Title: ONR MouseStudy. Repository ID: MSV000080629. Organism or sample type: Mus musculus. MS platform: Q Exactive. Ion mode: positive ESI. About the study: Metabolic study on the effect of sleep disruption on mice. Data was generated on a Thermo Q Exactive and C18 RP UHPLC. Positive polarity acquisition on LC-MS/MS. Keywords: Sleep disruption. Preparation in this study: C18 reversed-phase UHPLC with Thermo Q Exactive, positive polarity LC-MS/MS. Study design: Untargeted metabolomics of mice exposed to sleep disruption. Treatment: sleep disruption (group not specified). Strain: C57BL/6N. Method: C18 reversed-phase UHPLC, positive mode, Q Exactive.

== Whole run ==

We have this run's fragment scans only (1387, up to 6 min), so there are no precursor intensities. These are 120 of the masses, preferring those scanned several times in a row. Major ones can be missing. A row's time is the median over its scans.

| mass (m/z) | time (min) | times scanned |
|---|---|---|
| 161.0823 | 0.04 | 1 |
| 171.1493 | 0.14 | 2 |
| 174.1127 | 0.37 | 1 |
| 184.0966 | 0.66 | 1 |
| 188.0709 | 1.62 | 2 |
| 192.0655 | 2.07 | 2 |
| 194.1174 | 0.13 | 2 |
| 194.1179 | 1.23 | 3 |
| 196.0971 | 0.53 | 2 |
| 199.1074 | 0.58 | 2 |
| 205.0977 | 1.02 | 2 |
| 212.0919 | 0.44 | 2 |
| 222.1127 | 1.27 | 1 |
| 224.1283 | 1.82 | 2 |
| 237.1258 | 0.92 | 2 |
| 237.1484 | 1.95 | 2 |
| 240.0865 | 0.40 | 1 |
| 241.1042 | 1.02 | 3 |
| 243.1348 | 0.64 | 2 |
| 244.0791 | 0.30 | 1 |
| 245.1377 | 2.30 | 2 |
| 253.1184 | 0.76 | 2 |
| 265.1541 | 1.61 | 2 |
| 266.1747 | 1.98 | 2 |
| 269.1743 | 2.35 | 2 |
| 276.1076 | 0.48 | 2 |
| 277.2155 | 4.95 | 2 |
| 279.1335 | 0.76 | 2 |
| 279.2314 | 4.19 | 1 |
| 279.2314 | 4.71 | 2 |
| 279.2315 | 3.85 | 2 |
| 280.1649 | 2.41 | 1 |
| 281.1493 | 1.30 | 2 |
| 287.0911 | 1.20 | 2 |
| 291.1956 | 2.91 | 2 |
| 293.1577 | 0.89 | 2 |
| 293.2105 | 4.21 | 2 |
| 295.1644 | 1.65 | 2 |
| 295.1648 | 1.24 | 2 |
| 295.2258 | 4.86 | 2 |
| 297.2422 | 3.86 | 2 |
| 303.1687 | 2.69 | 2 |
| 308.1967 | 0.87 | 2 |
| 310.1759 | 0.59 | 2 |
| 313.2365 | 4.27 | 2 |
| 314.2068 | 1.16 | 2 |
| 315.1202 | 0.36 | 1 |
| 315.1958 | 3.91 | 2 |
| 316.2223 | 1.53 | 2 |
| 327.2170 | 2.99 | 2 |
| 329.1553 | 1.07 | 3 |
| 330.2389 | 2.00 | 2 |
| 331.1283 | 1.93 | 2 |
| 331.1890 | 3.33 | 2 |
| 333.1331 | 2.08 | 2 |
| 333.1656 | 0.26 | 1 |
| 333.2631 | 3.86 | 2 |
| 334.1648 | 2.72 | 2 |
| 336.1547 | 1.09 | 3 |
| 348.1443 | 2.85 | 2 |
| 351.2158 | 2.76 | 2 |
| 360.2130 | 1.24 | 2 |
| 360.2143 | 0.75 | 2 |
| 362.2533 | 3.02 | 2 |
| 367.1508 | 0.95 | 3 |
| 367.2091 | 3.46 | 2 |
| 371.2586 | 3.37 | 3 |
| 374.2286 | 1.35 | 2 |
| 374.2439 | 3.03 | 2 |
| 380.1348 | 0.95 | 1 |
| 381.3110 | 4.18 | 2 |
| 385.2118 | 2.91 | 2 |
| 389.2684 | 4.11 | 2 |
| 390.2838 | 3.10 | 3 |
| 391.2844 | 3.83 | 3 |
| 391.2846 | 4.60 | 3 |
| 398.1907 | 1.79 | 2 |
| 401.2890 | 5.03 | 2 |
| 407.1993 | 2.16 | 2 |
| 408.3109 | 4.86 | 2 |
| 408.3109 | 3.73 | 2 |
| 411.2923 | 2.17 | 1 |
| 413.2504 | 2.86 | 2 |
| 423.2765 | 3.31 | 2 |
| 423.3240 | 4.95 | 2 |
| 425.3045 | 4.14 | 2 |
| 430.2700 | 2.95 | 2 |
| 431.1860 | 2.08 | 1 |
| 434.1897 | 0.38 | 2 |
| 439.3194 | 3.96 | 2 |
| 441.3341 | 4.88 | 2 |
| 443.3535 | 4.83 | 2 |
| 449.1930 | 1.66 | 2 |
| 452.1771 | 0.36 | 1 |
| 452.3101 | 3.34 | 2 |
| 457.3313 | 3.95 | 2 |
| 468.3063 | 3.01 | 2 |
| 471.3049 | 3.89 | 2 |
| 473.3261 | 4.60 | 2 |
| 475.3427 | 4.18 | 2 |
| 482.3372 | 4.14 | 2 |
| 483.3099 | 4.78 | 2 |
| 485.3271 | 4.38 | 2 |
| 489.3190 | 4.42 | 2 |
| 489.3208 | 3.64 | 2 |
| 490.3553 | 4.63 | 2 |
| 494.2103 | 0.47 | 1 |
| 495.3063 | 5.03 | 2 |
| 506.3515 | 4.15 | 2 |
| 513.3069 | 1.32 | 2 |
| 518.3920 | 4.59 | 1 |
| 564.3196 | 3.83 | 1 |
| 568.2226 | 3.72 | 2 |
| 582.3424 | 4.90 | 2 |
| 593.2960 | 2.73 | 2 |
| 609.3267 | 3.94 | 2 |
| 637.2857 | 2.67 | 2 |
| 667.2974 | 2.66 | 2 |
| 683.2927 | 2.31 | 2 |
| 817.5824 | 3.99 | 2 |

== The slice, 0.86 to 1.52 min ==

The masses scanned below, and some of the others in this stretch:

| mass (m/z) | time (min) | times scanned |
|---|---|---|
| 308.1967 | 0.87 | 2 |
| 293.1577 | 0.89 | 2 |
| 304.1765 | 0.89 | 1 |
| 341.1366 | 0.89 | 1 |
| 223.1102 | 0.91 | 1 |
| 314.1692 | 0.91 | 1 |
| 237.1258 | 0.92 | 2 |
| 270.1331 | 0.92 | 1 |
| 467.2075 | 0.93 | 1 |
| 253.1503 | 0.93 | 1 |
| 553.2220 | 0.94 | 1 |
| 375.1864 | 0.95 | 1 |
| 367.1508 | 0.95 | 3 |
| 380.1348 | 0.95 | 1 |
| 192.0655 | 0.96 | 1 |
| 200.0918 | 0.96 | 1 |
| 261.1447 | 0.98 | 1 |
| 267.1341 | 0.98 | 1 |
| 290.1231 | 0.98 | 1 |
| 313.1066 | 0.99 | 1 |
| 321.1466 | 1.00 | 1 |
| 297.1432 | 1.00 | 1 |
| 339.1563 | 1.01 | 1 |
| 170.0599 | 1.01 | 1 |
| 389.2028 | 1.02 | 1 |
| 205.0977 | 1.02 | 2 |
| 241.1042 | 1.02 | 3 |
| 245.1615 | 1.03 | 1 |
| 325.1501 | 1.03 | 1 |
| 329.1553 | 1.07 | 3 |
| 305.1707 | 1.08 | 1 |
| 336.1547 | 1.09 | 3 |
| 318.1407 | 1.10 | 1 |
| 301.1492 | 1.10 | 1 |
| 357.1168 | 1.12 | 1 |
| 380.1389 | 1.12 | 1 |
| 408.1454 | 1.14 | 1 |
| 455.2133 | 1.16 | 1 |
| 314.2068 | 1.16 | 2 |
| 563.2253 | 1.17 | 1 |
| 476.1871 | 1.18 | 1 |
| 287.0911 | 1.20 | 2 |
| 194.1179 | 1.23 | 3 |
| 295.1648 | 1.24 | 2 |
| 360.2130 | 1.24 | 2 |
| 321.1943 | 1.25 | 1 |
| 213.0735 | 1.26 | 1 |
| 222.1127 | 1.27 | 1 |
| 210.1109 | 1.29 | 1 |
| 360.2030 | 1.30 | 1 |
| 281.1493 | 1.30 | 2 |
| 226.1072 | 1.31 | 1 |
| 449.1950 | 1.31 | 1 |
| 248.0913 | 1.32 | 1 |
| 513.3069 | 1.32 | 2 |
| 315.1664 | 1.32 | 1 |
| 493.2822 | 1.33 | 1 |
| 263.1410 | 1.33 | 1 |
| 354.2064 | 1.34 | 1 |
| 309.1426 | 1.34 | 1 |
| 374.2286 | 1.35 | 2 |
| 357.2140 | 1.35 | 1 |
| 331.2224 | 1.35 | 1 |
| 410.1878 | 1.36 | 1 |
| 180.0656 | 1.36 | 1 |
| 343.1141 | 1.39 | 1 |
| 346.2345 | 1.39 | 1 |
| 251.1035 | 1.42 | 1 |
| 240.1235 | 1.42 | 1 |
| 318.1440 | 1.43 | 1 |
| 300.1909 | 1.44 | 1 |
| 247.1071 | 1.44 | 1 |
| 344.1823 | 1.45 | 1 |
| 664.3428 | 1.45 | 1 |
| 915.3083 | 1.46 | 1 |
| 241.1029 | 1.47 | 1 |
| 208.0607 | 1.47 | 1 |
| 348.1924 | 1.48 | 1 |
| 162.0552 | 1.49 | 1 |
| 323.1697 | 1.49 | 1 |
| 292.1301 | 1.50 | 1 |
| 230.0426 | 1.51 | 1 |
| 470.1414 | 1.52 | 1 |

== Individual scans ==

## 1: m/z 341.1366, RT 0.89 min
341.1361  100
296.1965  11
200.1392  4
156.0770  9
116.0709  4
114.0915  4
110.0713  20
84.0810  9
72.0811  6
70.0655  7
Small ions: 116.0709 C5H10NO2+, 84.0810 C5H10N+, 72.0811 C4H10N+, 70.0655 C4H8N+. Possible markers: 84.0810 (lysine or pipecolate immonium), 70.0655 (proline immonium). No formula scored well. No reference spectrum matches.

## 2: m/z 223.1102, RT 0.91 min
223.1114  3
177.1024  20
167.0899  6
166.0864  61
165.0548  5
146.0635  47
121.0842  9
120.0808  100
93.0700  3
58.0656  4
Likely formula C11H14N2O3 ([M+H]+, ion C11H15N2O3+).
Possible structures for C11H14N2O3 [M+H]+ (probability): 0.11 Glycyl-phenylalanine, NCC(=O)NC(Cc1ccccc1)C(=O)O; 0.89 not listed
Annotated peaks: 120.0808: C8H10N+; 165.0548: C9H9O3+ (C2H6N2 lost); 166.0864: C9H12NO2+ (C2H3NO lost); 177.1024: C10H13N2O+ (CH2O2 lost)

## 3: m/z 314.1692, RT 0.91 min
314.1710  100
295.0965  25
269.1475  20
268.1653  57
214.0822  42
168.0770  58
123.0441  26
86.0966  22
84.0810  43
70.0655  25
Tentative composition C14H24N3O5+. A better scan would help confirm this.
Annotated peaks: 70.0655: C4H8N+; 84.0810: C5H10N+; 86.0966: C5H12N+; 123.0441: C7H7O2+; 168.0770: C7H10N3O2+; 214.0822: C8H12N3O4+; 268.1653: C13H22N3O3+ (CH2O2 lost); 314.1710: C14H24N3O5+ precursor

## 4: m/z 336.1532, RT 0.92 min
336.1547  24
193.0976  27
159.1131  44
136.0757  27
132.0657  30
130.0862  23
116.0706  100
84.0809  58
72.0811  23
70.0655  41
Likely formula C16H21N3O5 ([M+H]+, ion C16H22N3O5+).
Possible structures for C16H21N3O5 [M+H]+ (probability): 0.14 Gly-Tyr-Pro, NCC(=O)NC(Cc1ccc(O)cc1)C(=O)N1CCCC1C(=O)O; 0.86 not listed
Annotated peaks: 70.0655: C4H8N+; 72.0811: C4H10N+; 84.0809: C5H10N+; 116.0706: C5H10NO2+; 130.0862: C6H12NO2+; 132.0657: C5H10NO3+; 136.0757: C8H10NO+; 159.1131: C7H15N2O2+; 193.0976: C10H13N2O2+; 336.1547: C16H22N3O5+ precursor

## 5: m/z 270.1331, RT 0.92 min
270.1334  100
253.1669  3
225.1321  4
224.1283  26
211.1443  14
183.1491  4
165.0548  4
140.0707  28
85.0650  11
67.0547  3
Likely formula C13H19NO5 ([M+H]+, ion C13H20NO5+). A better scan would help confirm this.
Annotated peaks: 67.0547: C5H7+; 85.0650: C5H9O+; 140.0707: C7H10NO2+; 165.0548: C9H9O3+; 224.1283: C12H18NO3+ (CH2O2 lost); 270.1334: C13H20NO5+ precursor

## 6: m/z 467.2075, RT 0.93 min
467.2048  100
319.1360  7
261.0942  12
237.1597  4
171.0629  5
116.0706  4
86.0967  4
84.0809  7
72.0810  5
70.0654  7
Small ions: 116.0706 C5H10NO2+, 86.0967 C5H12N+, 84.0809 C5H10N+, 72.0810 C4H10N+, 70.0654 C4H8N+. Possible markers: 86.0967 (leucine or isoleucine immonium), 84.0809 (lysine or pipecolate immonium), 70.0654 (proline immonium). No formula scored well. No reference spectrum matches.

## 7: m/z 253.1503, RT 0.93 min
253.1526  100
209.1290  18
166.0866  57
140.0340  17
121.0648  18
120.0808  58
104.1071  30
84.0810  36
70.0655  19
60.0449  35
Tentative composition C11H22N2NaO3+.
Annotated peaks: 60.0449: C2H6NO+; 70.0655: C4H8N+; 84.0810: C5H10N+; 104.1071: C5H14NO+; 120.0808: C8H10N+; 121.0648: C8H9O+; 166.0866: C9H12NO2+; 253.1526: C11H22N2NaO3+ precursor

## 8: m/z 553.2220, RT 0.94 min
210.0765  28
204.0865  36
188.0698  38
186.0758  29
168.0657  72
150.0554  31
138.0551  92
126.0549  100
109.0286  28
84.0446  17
Likely formula C22H36N2O14 ([M+H]+, ion C22H37N2O14+).
Possible structures for C22H36N2O14 [M+H]+ (probability): 0.15 COC(=O)C(C)OC1C(NC(C)=O)C(O)OC(COC(C)=O)C1OC1OC(CO)C(O)C(O)C1NC(C)=O (in silico); 0.85 not listed
Annotated peaks: 84.0446: C4H6NO+; 109.0286: C6H5O2+; 126.0549: C6H8NO2+; 138.0551: C7H8NO2+; 150.0554: C8H8NO2+; 168.0657: C8H10NO3+; 186.0758: C8H12NO4+; 188.0698: C11H10NO2+; 204.0865: C8H14NO5+; 210.0765: C10H12NO4+

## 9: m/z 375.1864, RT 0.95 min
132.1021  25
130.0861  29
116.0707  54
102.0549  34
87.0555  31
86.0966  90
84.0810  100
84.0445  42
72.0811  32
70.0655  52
Likely formula C15H26N4O7 ([M+H]+, ion C15H27N4O7+).
Annotated peaks: 70.0655: C4H8N+; 72.0811: C4H10N+; 84.0445: C4H6NO+; 84.0810: C5H10N+; 86.0966: C5H12N+; 87.0555: C3H7N2O+; 102.0549: C4H8NO2+; 116.0707: C5H10NO2+; 130.0861: C6H12NO2+; 132.1021: C6H14NO2+

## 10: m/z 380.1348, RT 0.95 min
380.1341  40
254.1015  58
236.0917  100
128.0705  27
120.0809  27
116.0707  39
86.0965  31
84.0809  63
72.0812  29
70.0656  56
Tentative composition C18H22NO8+. A better scan would help confirm this.
Annotated peaks: 70.0656: C4H8N+; 72.0812: C4H10N+; 84.0809: C5H10N+; 86.0965: C5H12N+; 116.0707: C5H10NO2+; 120.0809: C8H10N+; 128.0705: C6H10NO2+; 236.0917: C12H14NO4+; 254.1015: C12H16NO5+; 380.1341: C18H22NO8+ precursor

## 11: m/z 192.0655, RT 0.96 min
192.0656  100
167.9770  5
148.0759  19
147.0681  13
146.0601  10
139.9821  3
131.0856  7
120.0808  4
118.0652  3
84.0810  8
Likely formula C10H9NO3 ([M+H]+, ion C10H10NO3+).
Possible structures for C10H9NO3 [M+H]+ (probability): 0.11 5-hydroxyindole-3-acetic acid, O=C(O)Cc1c[nH]c2ccc(O)cc12; 0.89 not listed
Annotated peaks: 118.0652: C8H8N+ (C2H2O3 lost); 120.0808: C8H10N+ (C2O3 lost); 146.0601: C9H8NO+ (CH2O2 lost); 147.0681: C9H9NO+•; 148.0759: C9H10NO+ (CO2 lost); 192.0656: C10H10NO3+ precursor

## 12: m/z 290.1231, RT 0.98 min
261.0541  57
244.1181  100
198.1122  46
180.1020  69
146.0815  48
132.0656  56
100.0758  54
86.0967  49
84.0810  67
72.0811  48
Likely formula C12H19NO7 ([M+H]+, ion C12H20NO7+). A better scan would help confirm this.
Annotated peaks: 72.0811: C4H10N+; 84.0810: C5H10N+; 86.0967: C5H12N+; 100.0758: C5H10NO+; 132.0656: C5H10NO3+; 146.0815: C6H12NO3+; 180.1020: C10H14NO2+; 198.1122: C10H16NO3+ (C2H4O4 lost); 244.1181: C11H18NO5+ (CH2O2 lost)

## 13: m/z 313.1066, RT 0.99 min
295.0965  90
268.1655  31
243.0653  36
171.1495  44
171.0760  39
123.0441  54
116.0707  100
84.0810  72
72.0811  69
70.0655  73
Neutral losses: H2O to 295.0965. Tentative formulas, best first: C10H21N2O7S+ 0.55. If right, neutral C10H20N2O7S, [M+H]+. If C10H21N2O7S+: assigned ions: 295.0965 C10H19N2O6S+, 243.0653 C6H15N2O6S+, 171.1495 C9H19N2O+, 171.0760 C7H11N2O3+, 123.0441 C7H7O2+, 116.0707 C5H10NO2+, 84.0810 C5H10N+, 72.0811 C4H10N+, 70.0655 C4H8N+. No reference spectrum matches.

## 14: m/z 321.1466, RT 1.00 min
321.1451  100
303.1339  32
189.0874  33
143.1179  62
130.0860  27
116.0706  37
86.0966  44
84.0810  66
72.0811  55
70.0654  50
Small ions: 116.0706 C5H10NO2+, 86.0966 C5H12N+, 84.0810 C5H10N+, 72.0811 C4H10N+, 70.0654 C4H8N+. Possible markers: 86.0966 (leucine or isoleucine immonium), 84.0810 (lysine or pipecolate immonium), 70.0654 (proline immonium). Tentative formulas, best first: C13H25N2O5S+ 0.08. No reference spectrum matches.

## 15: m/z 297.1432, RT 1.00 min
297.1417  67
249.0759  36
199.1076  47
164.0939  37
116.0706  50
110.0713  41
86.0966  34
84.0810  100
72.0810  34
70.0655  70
Small ions: 116.0706 C5H10NO2+, 86.0966 C5H12N+, 84.0810 C5H10N+, 72.0810 C4H10N+, 70.0655 C4H8N+. Possible markers: 86.0966 (leucine or isoleucine immonium), 84.0810 (lysine or pipecolate immonium), 70.0655 (proline immonium). Tentative formulas, best first: C14H21N2O5+ 0.37. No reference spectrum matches.

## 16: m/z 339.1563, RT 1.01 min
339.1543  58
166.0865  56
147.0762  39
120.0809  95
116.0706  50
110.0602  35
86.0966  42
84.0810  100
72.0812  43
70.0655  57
Tentative composition C16H23N2O6+. A better scan would help confirm this.
Annotated peaks: 70.0655: C4H8N+; 72.0812: C4H10N+; 84.0810: C5H10N+; 86.0966: C5H12N+; 110.0602: C6H8NO+; 116.0706: C5H10NO2+; 120.0809: C8H10N+; 147.0762: C5H11N2O3+; 166.0865: C9H12NO2+; 339.1543: C16H23N2O6+ precursor

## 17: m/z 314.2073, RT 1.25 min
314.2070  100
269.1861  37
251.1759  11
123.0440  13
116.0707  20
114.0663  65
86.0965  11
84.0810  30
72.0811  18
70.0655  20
Likely formula C15H27N3O4 ([M+H]+, ion C15H28N3O4+).
Possible structures for C15H27N3O4 [M+H]+ (probability): 0.46 Val-Val-Pro, CC(C)C(N)C(=O)NC(C(=O)N1CCCC1C(=O)O)C(C)C; 0.54 not listed
Annotated peaks: 70.0655: C4H8N+; 72.0811: C4H10N+; 84.0810: C5H10N+; 86.0965: C5H12N+; 114.0663: C4H8N3O+; 123.0440: C7H7O2+; 251.1759: C14H23N2O2+ (CH5NO2 lost); 269.1861: C14H25N2O3+ (CH3NO lost); 314.2070: C15H28N3O4+ precursor

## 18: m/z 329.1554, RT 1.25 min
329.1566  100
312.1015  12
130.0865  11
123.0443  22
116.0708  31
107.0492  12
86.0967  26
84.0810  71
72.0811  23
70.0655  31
Tentative composition C12H21N6O5+. The call may need more than this one scan.
Annotated peaks: 70.0655: C4H8N+; 72.0811: C4H10N+; 84.0810: C5H10N+; 86.0967: C5H12N+; 107.0492: C7H7O+; 116.0708: C5H10NO2+; 123.0443: C7H7O2+; 130.0865: C6H12NO2+; 329.1566: C12H21N6O5+ precursor

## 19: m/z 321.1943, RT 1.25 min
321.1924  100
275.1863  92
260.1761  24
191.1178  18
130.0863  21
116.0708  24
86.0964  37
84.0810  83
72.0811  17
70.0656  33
Small ions: 116.0708 C5H10NO2+, 86.0964 C5H12N+, 84.0810 C5H10N+, 72.0811 C4H10N+, 70.0656 C4H8N+. Possible markers: 86.0964 (leucine or isoleucine immonium), 84.0810 (lysine or pipecolate immonium), 70.0656 (proline immonium). No formula scored well. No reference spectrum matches.

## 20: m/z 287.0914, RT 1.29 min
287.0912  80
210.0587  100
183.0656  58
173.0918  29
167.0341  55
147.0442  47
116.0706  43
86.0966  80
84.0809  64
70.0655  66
Small ions: 173.0918 C7H13N2O3+, 116.0706 C5H10NO2+, 86.0966 C5H12N+, 84.0809 C5H10N+, 70.0655 C4H8N+. Possible markers: 86.0966 (leucine or isoleucine immonium), 84.0809 (lysine or pipecolate immonium), 70.0655 (proline immonium). No formula scored well. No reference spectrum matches.

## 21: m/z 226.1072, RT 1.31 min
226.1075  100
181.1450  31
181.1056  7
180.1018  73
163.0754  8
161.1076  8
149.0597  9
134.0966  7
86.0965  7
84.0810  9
Likely formula C11H15NO4 ([M+H]+, ion C11H16NO4+).
Annotated peaks: 84.0810: C5H10N+; 86.0965: C5H12N+; 134.0966: C9H12N+ (C2H4O4 lost); 149.0597: C9H9O2+ (C2H7NO2 lost); 163.0754: C10H11O2+ (CH5NO2 lost); 180.1018: C10H14NO2+ (CH2O2 lost); 226.1075: C11H16NO4+ precursor

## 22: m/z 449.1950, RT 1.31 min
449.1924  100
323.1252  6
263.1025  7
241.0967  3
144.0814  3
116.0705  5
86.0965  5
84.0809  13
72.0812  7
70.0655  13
Small ions: 144.0814 C10H10N+, 116.0705 C5H10NO2+, 86.0965 C5H12N+, 84.0809 C5H10N+, 72.0812 C4H10N+, 70.0655 C4H8N+. Possible markers: 86.0965 (leucine or isoleucine immonium), 84.0809 (lysine or pipecolate immonium), 70.0655 (proline immonium). No formula scored well. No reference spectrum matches.

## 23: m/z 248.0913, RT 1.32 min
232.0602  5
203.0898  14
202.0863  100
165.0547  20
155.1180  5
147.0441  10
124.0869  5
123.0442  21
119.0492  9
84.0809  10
Likely formula C13H13NO4 ([M+H]+, ion C13H14NO4+).
Possible structures for C13H13NO4 [M+H]+ (probability): 0.40 2-(but-2-ynoylamino)-3-(4-hydroxyphenyl)propanoic acid, CC#CC(=O)NC(Cc1ccc(O)cc1)C(=O)O; 0.60 not listed
Annotated peaks: 84.0809: C5H10N+; 119.0492: C8H7O+; 123.0442: C7H7O2+; 147.0441: C9H7O2+; 165.0547: C9H9O3+ (C4H5NO lost); 202.0863: C12H12NO2+ (CH2O2 lost); 232.0602: C12H10NO4+ (CH4 lost)

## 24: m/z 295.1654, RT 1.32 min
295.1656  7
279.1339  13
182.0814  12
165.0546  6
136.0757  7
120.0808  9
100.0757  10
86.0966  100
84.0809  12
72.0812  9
Likely H-Leu-Tyr-OH, CC(C)CC(N)C(=O)NC(Cc1ccc(O)cc1)C(=O)O or a close isomer (C15H22N2O4, [M+H]+).
Possible structures for C15H22N2O4 [M+H]+ (probability): 0.31 H-Leu-Tyr-OH, CC(C)CC(N)C(=O)NC(Cc1ccc(O)cc1)C(=O)O; 0.09 Ile-Tyr, CCC(C)C(N)C(=O)NC(Cc1ccc(O)cc1)C(=O)O; 0.60 not listed
Annotated peaks: 72.0812: C4H10N+; 84.0809: C5H10N+; 86.0966: C5H12N+; 100.0757: C5H10NO+; 120.0808: C8H10N+; 136.0757: C8H10NO+; 165.0546: C9H9O3+; 182.0814: C9H12NO3+; 279.1339: C14H19N2O4+ (CH4 lost); 295.1656: C15H23N2O4+ precursor

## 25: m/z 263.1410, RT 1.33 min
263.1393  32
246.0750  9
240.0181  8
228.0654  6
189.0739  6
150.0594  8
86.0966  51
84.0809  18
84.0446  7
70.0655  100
Likely formula C14H18N2O3 ([M+H]+, ion C14H19N2O3+).
Annotated peaks: 70.0655: C4H8N+; 84.0446: C4H6NO+; 84.0809: C5H10N+; 86.0966: C5H12N+; 263.1393: C14H19N2O3+ precursor

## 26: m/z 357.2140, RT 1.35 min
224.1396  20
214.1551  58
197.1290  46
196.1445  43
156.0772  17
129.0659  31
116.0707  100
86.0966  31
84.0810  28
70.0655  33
Likely formula C16H28N4O5 ([M+H]+, ion C16H29N4O5+).
Possible structures for C16H28N4O5 [M+H]+ (probability): 0.46 Gln-Leu-Pro, CC(C)CC(NC(=O)C(N)CCC(N)=O)C(=O)N1CCCC1C(=O)O; 0.12 Gln-Ile-Pro, CCC(C)C(NC(=O)C(N)CCC(N)=O)C(=O)N1CCCC1C(=O)O; 0.42 not listed
Annotated peaks: 70.0655: C4H8N+; 84.0810: C5H10N+; 86.0966: C5H12N+; 116.0707: C5H10NO2+; 129.0659: C5H9N2O2+; 156.0772: C6H10N3O2+; 196.1445: C10H18N3O+; 197.1290: C10H17N2O2+; 214.1551: C10H20N3O2+; 224.1396: C11H18N3O2+

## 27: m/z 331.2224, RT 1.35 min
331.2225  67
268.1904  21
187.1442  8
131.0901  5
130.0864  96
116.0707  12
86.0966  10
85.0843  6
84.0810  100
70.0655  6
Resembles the [M+H]+ spectrum of Lys-C8:0 (CCCCCCCC(=O)NC(CCCCN)C(=O)O, m/z 273.2173); the precursor differs by +C2H2O2. Ion C16H31N2O5+, neutral C16H30N2O5. The link is tentative.
Annotated peaks: 70.0655: C4H8N+; 84.0810: C5H10N+; 86.0966: C5H12N+; 116.0707: C5H10NO2+; 130.0864: C6H12NO2+; 268.1904: C15H26NO3+ (CH5NO2 lost); 331.2225: C16H31N2O5+ precursor

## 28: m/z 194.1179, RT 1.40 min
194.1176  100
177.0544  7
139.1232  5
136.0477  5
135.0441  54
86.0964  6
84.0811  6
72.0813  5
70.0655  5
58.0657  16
Likely formula C11H15NO2 ([M+H]+, ion C11H16NO2+).
Annotated peaks: 58.0657: C3H8N+; 70.0655: C4H8N+; 72.0813: C4H10N+; 84.0811: C5H10N+; 86.0964: C5H12N+; 135.0441: C8H7O2+ (C3H9N lost); 194.1176: C11H16NO2+ precursor

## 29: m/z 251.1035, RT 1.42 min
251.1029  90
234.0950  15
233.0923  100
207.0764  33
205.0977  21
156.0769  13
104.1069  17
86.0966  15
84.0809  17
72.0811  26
The ion is C12H15N2O4+.
Annotated peaks: 72.0811: C4H10N+; 84.0809: C5H10N+; 205.0977: C11H13N2O2+ (CH2O2 lost); 207.0764: C10H11N2O3+ (C2H4O lost); 233.0923: C12H13N2O3+ (H2O lost); 251.1029: C12H15N2O4+ precursor

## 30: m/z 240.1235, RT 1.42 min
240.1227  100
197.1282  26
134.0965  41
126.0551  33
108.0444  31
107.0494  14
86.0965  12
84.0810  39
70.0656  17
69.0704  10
Likely formula C12H17NO4 ([M+H]+, ion C12H18NO4+).
Annotated peaks: 69.0704: C5H9+; 70.0656: C4H8N+; 84.0810: C5H10N+; 86.0965: C5H12N+; 107.0494: C7H7O+; 108.0444: C6H6NO+; 126.0551: C6H8NO2+; 134.0965: C9H12N+; 240.1227: C12H18NO4+ precursor

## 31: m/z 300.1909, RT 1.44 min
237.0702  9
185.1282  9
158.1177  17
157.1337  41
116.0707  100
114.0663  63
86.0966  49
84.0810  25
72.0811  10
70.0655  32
Likely formula C14H25N3O4 ([M+H]+, ion C14H26N3O4+).
Possible structures for C14H25N3O4 [M+H]+ (probability): 0.34 Ala-Ile-Pro, CCC(C)C(NC(=O)C(C)N)C(=O)N1CCCC1C(=O)O; 0.09 Ala-Leu-Pro, CC(C)CC(NC(=O)C(C)N)C(=O)N1CCCC1C(=O)O; 0.04 Leu-Ala-Pro, CC(C)CC(N)C(=O)NC(C)C(=O)N1CCCC1C(=O)O; 0.53 not listed
Annotated peaks: 70.0655: C4H8N+; 72.0811: C4H10N+; 84.0810: C5H10N+; 86.0966: C5H12N+; 114.0663: C4H8N3O+; 116.0707: C5H10NO2+; 157.1337: C8H17N2O+; 158.1177: C8H16NO2+; 185.1282: C9H17N2O2+

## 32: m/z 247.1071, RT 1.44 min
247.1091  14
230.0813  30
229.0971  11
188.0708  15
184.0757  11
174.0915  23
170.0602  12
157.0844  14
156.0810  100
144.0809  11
Likely formula C13H14N2O3 ([M+H]+, ion C13H15N2O3+).
Possible structures for C13H14N2O3 [M+H]+ (probability): 0.43 O=C(O)C1Cc2c([nH]c3ccccc23)C(CO)N1; 0.04 2-amino-5-(1H-indol-3-yl)-4-oxopentanoic acid, NC(CC(=O)Cc1c[nH]c2ccccc12)C(=O)O; 0.53 not listed
Annotated peaks: 144.0809: C10H10N+; 156.0810: C11H10N+ (C2H5NO3 lost); 170.0602: C11H8NO+ (C2H7NO2 lost); 174.0915: C11H12NO+ (C2H3NO2 lost); 184.0757: C12H10NO+ (CH5NO2 lost); 188.0708: C11H10NO2+ (C2H5NO lost); 229.0971: C13H13N2O2+ (H2O lost); 230.0813: C13H12NO3+ (NH3 lost); 247.1091: C13H15N2O3+ precursor

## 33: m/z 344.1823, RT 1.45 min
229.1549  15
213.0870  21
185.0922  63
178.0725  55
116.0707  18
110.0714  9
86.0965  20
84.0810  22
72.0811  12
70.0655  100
Likely formula C15H25N3O6 ([M+H]+, ion C15H26N3O6+).
Possible structures for C15H25N3O6 [M+H]+ (probability): 0.10 Asp-Pro-Ile, CCC(C)C(NC(=O)C1CCCN1C(=O)C(N)CC(=O)O)C(=O)O; 0.90 not listed
Annotated peaks: 70.0655: C4H8N+; 72.0811: C4H10N+; 84.0810: C5H10N+; 86.0965: C5H12N+; 110.0714: C5H8N3+; 116.0707: C5H10NO2+; 185.0922: C8H13N2O3+; 213.0870: C9H13N2O4+; 229.1549: C11H21N2O3+

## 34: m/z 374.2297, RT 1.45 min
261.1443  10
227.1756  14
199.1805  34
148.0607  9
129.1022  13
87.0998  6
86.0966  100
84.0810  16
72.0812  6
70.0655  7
Tentatively Ile-Ile-Glu, CCC(C)C(N)C(=O)NC(C(=O)NC(CCC(=O)O)C(=O)O)C(C)CC or a related isomer (C17H31N3O6, [M+H]+).
Possible structures for C17H31N3O6 [M+H]+ (probability): 0.17 Ile-Ile-Glu, CCC(C)C(N)C(=O)NC(C(=O)NC(CCC(=O)O)C(=O)O)C(C)CC; 0.10 Leu-Leu-Glu, CC(C)CC(N)C(=O)NC(CC(C)C)C(=O)NC(CCC(=O)O)C(=O)O; 0.07 Ile-Leu-Glu, CCC(C)C(N)C(=O)NC(CC(C)C)C(=O)NC(CCC(=O)O)C(=O)O; 0.05 Leu-Ile-Glu, CCC(C)C(NC(=O)C(N)CC(C)C)C(=O)NC(CCC(=O)O)C(=O)O; 0.61 not listed
Annotated peaks: 70.0655: C4H8N+; 72.0812: C4H10N+; 84.0810: C5H10N+; 86.0966: C5H12N+; 129.1022: C6H13N2O+; 148.0607: C5H10NO4+; 199.1805: C11H23N2O+; 227.1756: C12H23N2O2+; 261.1443: C11H21N2O5+

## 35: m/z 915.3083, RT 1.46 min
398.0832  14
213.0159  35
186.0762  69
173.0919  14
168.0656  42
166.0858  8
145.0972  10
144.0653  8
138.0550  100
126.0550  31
Small ions: 173.0919 C7H13N2O3+, 145.0972 C6H13N2O2+, 144.0653 C6H10NO3+. No formula scored well. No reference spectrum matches.

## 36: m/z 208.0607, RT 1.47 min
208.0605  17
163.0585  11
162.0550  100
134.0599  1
Likely formula C10H9NO4 ([M+H]+, ion C10H10NO4+).
Annotated peaks: 162.0550: C9H8NO2+ (CH2O2 lost); 208.0605: C10H10NO4+ precursor

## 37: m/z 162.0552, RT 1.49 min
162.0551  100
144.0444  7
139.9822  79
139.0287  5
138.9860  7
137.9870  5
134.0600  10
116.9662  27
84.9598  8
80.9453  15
Tentative composition C9H8NO2+. Possibly formed in the source. Some main peaks are unassigned, so the spectrum may be mixed.

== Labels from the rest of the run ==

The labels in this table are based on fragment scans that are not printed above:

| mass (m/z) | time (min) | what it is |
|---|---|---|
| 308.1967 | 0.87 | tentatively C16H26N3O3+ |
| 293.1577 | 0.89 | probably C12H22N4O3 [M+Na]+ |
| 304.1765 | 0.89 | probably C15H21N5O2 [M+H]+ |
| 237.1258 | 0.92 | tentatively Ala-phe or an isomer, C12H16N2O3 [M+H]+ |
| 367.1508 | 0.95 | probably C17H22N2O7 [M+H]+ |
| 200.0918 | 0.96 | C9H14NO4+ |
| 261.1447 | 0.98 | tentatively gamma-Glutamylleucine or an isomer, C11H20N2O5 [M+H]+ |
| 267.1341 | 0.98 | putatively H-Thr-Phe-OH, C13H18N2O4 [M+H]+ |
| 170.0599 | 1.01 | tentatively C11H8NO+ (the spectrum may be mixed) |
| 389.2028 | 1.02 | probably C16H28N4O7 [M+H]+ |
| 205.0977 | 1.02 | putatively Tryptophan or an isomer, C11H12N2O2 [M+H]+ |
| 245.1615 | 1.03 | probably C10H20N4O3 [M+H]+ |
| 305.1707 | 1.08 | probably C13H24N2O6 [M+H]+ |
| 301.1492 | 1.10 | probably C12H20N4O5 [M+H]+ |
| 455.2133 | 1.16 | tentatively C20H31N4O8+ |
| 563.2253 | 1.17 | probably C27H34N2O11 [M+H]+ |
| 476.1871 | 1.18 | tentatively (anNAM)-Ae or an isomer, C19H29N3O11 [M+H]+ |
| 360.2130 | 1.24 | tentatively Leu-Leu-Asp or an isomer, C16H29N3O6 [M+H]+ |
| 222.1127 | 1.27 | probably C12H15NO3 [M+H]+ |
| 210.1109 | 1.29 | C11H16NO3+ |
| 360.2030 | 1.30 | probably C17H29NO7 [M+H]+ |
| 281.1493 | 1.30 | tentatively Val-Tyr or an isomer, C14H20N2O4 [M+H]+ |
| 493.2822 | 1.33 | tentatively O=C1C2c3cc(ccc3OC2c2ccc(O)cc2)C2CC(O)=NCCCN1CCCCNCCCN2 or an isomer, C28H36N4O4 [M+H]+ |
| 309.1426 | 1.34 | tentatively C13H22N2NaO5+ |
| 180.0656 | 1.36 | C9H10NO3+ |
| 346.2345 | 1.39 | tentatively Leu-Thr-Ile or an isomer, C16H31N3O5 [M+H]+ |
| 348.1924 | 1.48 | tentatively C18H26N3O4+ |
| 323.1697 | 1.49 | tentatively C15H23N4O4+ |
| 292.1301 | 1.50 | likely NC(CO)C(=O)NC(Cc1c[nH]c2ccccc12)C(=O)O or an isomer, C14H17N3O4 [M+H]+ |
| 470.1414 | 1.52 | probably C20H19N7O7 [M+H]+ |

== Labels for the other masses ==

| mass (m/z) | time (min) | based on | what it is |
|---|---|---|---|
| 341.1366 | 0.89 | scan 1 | unassigned |
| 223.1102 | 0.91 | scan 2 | probably C11H14N2O3 [M+H]+ |
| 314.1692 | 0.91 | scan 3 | tentatively C14H24N3O5+ |
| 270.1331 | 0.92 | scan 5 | probably C13H19NO5 [M+H]+ |
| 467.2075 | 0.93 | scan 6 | unassigned |
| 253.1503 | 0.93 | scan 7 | tentatively C11H22N2NaO3+ |
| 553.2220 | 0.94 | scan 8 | probably C22H36N2O14 [M+H]+ |
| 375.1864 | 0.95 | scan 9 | probably C15H26N4O7 [M+H]+ |
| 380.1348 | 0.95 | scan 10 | tentatively C18H22NO8+ |
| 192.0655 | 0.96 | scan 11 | probably C10H9NO3 [M+H]+ |
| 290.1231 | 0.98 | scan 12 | probably C12H19NO7 [M+H]+ |
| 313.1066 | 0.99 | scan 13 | unassigned |
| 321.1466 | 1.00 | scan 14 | unassigned |
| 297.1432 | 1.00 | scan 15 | unassigned |
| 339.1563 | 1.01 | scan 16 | tentatively C16H23N2O6+ |
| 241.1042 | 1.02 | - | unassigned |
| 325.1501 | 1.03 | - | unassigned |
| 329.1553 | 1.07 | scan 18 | tentatively C12H21N6O5+ |
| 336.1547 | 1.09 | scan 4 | probably C16H21N3O5 [M+H]+ |
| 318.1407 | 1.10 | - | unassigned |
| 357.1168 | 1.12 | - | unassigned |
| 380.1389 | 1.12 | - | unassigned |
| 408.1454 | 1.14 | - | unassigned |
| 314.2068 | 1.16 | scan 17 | probably C15H27N3O4 [M+H]+ |
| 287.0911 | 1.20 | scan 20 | unassigned |
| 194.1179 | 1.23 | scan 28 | probably C11H15NO2 [M+H]+ |
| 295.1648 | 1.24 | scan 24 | likely H-Leu-Tyr-OH or an isomer, C15H22N2O4 [M+H]+ |
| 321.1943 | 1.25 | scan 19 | unassigned |
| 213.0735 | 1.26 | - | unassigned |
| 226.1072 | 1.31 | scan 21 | probably C11H15NO4 [M+H]+ |
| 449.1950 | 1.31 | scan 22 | unassigned |
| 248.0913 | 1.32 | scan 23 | probably C13H13NO4 [M+H]+ |
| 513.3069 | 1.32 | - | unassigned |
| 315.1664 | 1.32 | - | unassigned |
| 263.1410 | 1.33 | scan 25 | probably C14H18N2O3 [M+H]+ |
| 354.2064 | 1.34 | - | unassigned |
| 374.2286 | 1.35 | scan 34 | tentatively Ile-Ile-Glu or an isomer, C17H31N3O6 [M+H]+ |
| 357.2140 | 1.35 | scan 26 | probably C16H28N4O5 [M+H]+ |
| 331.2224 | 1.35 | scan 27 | probably C16H30N2O5 [M+H]+ |
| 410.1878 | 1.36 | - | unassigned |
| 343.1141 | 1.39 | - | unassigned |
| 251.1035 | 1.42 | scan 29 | C12H15N2O4+ |
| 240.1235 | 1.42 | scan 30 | probably C12H17NO4 [M+H]+ |
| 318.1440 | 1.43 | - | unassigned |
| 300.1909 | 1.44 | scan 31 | probably C14H25N3O4 [M+H]+ |
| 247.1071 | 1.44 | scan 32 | probably C13H14N2O3 [M+H]+ |
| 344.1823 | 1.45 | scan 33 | probably C15H25N3O6 [M+H]+ |
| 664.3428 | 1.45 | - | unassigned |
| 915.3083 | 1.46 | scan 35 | unassigned |
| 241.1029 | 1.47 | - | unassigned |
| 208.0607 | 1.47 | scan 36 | probably C10H9NO4 [M+H]+ |
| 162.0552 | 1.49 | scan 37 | tentatively C9H8NO2+ (the spectrum may be mixed) |
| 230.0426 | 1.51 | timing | probably [M+Na]+ of the molecule that gives 208.0607 (C10H9NO4) |

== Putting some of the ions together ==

- At 1.47 min, 2 masses probably come from one molecule, C10H9NO4: 208.0607 [M+H]+ and 230.0426 [M+Na]+.